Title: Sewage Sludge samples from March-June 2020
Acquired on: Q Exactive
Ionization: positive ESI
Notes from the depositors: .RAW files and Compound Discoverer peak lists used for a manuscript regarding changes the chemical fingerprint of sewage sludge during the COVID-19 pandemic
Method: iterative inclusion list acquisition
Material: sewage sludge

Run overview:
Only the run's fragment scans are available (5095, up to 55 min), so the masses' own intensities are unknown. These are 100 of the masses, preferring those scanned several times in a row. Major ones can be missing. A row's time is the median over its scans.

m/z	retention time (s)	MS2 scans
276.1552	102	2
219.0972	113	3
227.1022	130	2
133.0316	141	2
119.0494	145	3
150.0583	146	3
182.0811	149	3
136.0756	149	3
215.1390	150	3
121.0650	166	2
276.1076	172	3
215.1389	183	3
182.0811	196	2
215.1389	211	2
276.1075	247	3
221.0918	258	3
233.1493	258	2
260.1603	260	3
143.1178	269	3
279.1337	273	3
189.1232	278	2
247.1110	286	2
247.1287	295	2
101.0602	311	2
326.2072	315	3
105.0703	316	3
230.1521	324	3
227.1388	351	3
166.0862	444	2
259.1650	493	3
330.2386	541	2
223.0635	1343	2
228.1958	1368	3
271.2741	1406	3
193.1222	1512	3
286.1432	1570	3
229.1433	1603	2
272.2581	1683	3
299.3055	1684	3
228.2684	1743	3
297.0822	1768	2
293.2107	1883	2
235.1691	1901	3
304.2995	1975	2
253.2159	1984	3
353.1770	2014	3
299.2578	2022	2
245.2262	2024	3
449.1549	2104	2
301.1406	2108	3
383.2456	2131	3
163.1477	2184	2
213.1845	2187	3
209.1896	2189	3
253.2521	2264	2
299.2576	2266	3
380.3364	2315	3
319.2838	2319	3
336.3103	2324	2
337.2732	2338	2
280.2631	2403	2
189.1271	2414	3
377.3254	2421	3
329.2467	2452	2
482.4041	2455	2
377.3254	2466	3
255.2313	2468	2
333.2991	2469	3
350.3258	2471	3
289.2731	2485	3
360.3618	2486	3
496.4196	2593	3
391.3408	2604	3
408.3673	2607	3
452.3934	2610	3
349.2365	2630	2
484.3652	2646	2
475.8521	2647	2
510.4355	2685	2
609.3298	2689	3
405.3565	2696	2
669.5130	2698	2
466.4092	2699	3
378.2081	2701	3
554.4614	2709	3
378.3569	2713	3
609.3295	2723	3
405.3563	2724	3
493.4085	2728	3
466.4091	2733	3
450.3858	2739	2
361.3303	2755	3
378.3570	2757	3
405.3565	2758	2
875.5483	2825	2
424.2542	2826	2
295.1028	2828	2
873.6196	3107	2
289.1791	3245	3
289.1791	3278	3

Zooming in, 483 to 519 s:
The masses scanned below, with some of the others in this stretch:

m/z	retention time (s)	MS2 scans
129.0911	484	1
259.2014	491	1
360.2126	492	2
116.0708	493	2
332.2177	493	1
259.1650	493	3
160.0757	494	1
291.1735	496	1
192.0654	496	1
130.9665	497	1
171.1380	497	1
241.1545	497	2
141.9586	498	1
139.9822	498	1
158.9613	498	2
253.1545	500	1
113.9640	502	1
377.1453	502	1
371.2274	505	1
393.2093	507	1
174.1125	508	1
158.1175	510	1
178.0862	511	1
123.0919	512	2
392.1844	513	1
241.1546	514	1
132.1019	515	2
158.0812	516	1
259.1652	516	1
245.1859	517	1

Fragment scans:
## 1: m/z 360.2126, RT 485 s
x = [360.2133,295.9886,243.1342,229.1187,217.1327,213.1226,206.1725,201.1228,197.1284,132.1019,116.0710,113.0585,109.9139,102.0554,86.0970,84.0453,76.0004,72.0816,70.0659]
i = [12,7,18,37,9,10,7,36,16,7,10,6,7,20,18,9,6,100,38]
Assigned product ions: 229.1187 C10H17N2O4+, 102.0554 C4H8NO2+, 72.0816 C4H10N+, 70.0659 C4H8N+. [M+H]+ of C16H29N3O6; a weak lead is Val-Glu-Ile, CCC(C)C(NC(=O)C(CCC(=O)O)NC(=O)C(N)C(C)C)C(=O)O or something close to it.
Possible structures for C16H29N3O6 [M+H]+ (probability):
- Val-Glu-Ile, CCC(C)C(NC(=O)C(CCC(=O)O)NC(=O)C(N)C(C)C)C(=O)O, p=0.07
- Val-Glu-Leu, CC(C)CC(NC(=O)C(CCC(=O)O)NC(=O)C(N)C(C)C)C(=O)O, p=0.06
- none of these, p=0.87

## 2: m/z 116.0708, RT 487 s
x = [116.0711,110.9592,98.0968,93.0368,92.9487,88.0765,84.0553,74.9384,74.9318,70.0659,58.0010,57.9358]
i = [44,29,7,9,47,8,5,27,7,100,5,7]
Losses from the precursor: CH2O2 to 70.0659. Assigned ions: 88.0765 C4H10NO+, 70.0659 C4H8N+. [M+H]+ of C5H9NO2: Proline, O=C(O)C1CCCN1.

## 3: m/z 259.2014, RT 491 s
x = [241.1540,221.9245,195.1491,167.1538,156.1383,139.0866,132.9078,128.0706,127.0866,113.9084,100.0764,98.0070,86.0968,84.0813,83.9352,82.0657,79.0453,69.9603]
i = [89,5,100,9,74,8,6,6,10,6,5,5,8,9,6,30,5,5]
By mass alone: 156.1383 C9H18NO+, 127.0866 C6H11N2O+, 86.0968 C5H12N+, 84.0813 C5H10N+, 82.0657 C5H8N+.

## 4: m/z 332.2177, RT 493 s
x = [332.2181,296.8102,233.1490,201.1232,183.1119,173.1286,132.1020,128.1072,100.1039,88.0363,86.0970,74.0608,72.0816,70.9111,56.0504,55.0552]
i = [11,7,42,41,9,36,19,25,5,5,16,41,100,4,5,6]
Fragments: 201.1232 C9H17N2O3+, 74.0608 C3H8NO+, 72.0816 C4H10N+. C15H30N3O5+; most likely C15H29N3O5 as [M+H]+. No structure assigned.
Possible structures for C15H29N3O5 [M+H]+ (probability):
- Val-Thr-Leu, CC(C)CC(NC(=O)C(NC(=O)C(N)C(C)C)C(C)O)C(=O)O, p=0.16
- Val-Thr-Ile, CCC(C)C(NC(=O)C(NC(=O)C(N)C(C)C)C(C)O)C(=O)O, p=0.06
- none of these, p=0.78

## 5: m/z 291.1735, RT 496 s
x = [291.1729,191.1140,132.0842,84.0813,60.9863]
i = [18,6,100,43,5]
C13H27N2O3S+; most likely C13H26N2O3S as [M+H]+. No structure assigned. This scan alone may not settle the call.

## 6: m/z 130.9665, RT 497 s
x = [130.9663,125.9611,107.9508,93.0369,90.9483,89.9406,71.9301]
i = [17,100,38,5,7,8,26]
Likely inorganic or metal-containing ion.

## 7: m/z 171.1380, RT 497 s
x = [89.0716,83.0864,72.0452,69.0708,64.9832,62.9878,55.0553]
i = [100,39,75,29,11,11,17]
Ion formula C10H19O2+; adduct and structure open. This scan alone may not settle the call.

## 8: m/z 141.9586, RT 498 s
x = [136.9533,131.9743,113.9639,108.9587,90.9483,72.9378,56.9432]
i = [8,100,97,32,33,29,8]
Likely inorganic or metal-containing ion.

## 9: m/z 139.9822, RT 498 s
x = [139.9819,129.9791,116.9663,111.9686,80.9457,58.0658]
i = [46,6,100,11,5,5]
Likely inorganic or metal-containing ion.

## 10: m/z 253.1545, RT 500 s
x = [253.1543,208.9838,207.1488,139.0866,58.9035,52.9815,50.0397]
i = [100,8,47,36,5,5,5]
Losses from the precursor: CH2O2 to 207.1488. By mass alone: 139.0866 C7H11N2O+.

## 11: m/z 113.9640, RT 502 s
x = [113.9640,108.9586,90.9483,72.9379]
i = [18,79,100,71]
Probably not a sample metabolite as such: iron adduct ion, FeC2H4NO+.

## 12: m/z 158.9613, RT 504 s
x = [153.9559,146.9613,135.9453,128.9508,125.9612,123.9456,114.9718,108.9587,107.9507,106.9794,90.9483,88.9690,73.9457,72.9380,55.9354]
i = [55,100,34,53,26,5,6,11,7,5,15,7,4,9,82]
Likely salt cluster ion.

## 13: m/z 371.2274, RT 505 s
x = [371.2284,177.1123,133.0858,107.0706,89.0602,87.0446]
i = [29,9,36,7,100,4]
Peaks explained: 133.0858 C6H13O3+, 89.0602 C4H9O2+. [M+H]+ of C16H34O9: Octaethylene glycol, OCCOCCOCCOCCOCCOCCOCCOCCO.
Possible structures for C16H34O9 [M+H]+ (probability):
- Octaethylene glycol, OCCOCCOCCOCCOCCOCCOCCOCCO, p=0.92
- none of these, p=0.08

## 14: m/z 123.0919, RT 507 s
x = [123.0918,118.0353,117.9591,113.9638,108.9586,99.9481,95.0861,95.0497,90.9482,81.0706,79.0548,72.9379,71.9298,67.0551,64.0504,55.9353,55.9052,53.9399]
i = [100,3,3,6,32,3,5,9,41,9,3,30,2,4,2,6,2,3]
Ion formula probably C7H11N2+. May be an in-source fragment. Some main peaks are unassigned, so the spectrum may be mixed.

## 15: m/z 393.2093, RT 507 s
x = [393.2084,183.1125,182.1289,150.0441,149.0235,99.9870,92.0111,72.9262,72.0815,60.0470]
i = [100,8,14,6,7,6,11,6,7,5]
Appears at about the same time as scan 13, and the two masses fit one molecule, C16H34O9, as [M+H]+ there and [M+Na]+ here. [M+Na]+ of C16H34O9, probably Octaethylene glycol, OCCOCCOCCOCCOCCOCCOCCOCCO. Another ion of the same compound would help confirm this.

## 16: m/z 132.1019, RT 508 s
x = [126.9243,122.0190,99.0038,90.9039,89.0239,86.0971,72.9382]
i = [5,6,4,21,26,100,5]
Losses from the precursor: CH2O2 to 86.0971. [M+H]+ of C6H13NO2; a weak lead is Leucine, CC(C)CC(N)C(=O)O or something close to it. Class: Carboxylic acids and derivatives.

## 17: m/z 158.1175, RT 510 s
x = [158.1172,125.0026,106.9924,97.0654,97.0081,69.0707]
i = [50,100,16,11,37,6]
Ion formula probably C8H16NO2+. Another ion of the same compound would help confirm this. Some main peaks are unassigned, so the spectrum may be mixed.

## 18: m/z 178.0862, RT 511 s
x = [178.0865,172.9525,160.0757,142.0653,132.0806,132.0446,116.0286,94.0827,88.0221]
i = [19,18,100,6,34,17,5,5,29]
Fragments: 160.0757 C10H10NO+, 132.0806 C9H10N+, 132.0446 C8H6NO+. C10H12NO2+; most likely C10H11NO2 as [M+H]+. No structure assigned.
Possible structures for C10H11NO2 [M+H]+ (probability):
- 3-(2-hydroxyethyl)-1,3-dihydroindol-2-one, O=C1Nc2ccccc2C1CCO, p=0.06
- 3-hydroxy-1,3,4,5-tetrahydro-1-benzazepin-2-one, O=C1Nc2ccccc2CCC1O, p=0.06
- 3a-Hydroxyfuroindoline, OC12CCOC1Nc1ccccc12, p=0.04
- CC1c2ccccc2NC(=O)C1O (in silico), p=0.03
- none of these, p=0.81

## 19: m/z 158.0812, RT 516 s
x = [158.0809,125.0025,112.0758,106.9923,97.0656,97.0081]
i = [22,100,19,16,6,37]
Losses from the precursor: CH2O2 to 112.0758. Assigned ions: 112.0758 C6H10NO+, 97.0656 C6H9O+. C7H12NO3+; most likely C7H11NO3 as [M+H]+. No structure assigned. Some main peaks are unassigned, so the spectrum may be mixed.

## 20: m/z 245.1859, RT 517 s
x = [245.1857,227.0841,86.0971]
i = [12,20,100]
C12H25N2O3+; most likely C12H24N2O3 as [M+H]+. No structure assigned. Class: Carboxylic acids and derivatives.

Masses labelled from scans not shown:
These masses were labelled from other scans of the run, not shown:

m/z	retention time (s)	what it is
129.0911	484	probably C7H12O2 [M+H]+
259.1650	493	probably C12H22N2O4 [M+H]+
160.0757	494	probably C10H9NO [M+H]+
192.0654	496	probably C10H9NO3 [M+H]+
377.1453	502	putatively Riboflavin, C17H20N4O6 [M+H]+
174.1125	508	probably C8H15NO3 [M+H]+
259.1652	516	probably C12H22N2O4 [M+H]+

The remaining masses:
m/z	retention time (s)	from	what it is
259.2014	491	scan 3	unlabelled
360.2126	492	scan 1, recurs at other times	tentatively Val-Glu-Ile or an isomer, C16H29N3O6 [M+H]+ (perhaps background, or a peak's tail)
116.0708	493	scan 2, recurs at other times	likely Proline, C5H9NO2 [M+H]+ (perhaps background, or a peak's tail)
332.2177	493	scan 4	probably C15H29N3O5 [M+H]+
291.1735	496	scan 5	probably C13H26N2O3S [M+H]+
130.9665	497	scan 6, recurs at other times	probably an inorganic or metal-containing ion (perhaps background, or a peak's tail)
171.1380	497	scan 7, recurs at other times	probably C10H19O2+ (perhaps background, or a peak's tail)
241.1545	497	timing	probably [M+H-H2O]+ of the molecule that gives 259.1650 (C12H22N2O4)
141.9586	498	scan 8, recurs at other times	probably an inorganic or metal-containing ion (perhaps background, or a peak's tail)
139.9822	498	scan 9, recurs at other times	probably an inorganic or metal-containing ion (perhaps background, or a peak's tail)
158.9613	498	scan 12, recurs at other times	probably a salt cluster ion (perhaps background, or a peak's tail)
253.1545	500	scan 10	unlabelled
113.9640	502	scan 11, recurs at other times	probably an iron adduct ion (perhaps background, or a peak's tail)
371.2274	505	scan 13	Octaethylene glycol, C16H34O9 [M+H]+, usually a lab contaminant
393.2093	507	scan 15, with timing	probably [M+Na]+ of the molecule that gives 371.2274 (Octaethylene glycol), usually a lab contaminant
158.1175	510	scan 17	tentatively C8H16NO2+ (the spectrum may be mixed)
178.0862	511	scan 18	probably C10H11NO2 [M+H]+
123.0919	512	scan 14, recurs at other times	tentatively C7H11N2+ (the spectrum may be mixed) (perhaps background, or a peak's tail)
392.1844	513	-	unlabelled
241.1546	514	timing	probably [M+H-H2O]+ of the molecule that gives 259.1652 (C12H22N2O4)
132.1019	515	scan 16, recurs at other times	tentatively Leucine or an isomer, C6H13NO2 [M+H]+ (perhaps background, or a peak's tail)
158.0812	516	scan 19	probably C7H11NO3 [M+H]+ (the spectrum may be mixed)
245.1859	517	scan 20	probably C12H24N2O3 [M+H]+

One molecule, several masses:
- At 493 s, 2 masses probably come from one molecule, C12H22N2O4: 259.1650 [M+H]+ and 241.1545 [M+H-H2O]+.
- At 505 s, 2 masses probably come from one molecule, Octaethylene glycol (C16H34O9), usually a lab contaminant: 371.2274 [M+H]+ and 393.2093 [M+Na]+.
- At 516 s, 2 masses probably come from one molecule, C12H22N2O4: 259.1652 [M+H]+ and 241.1546 [M+H-H2O]+.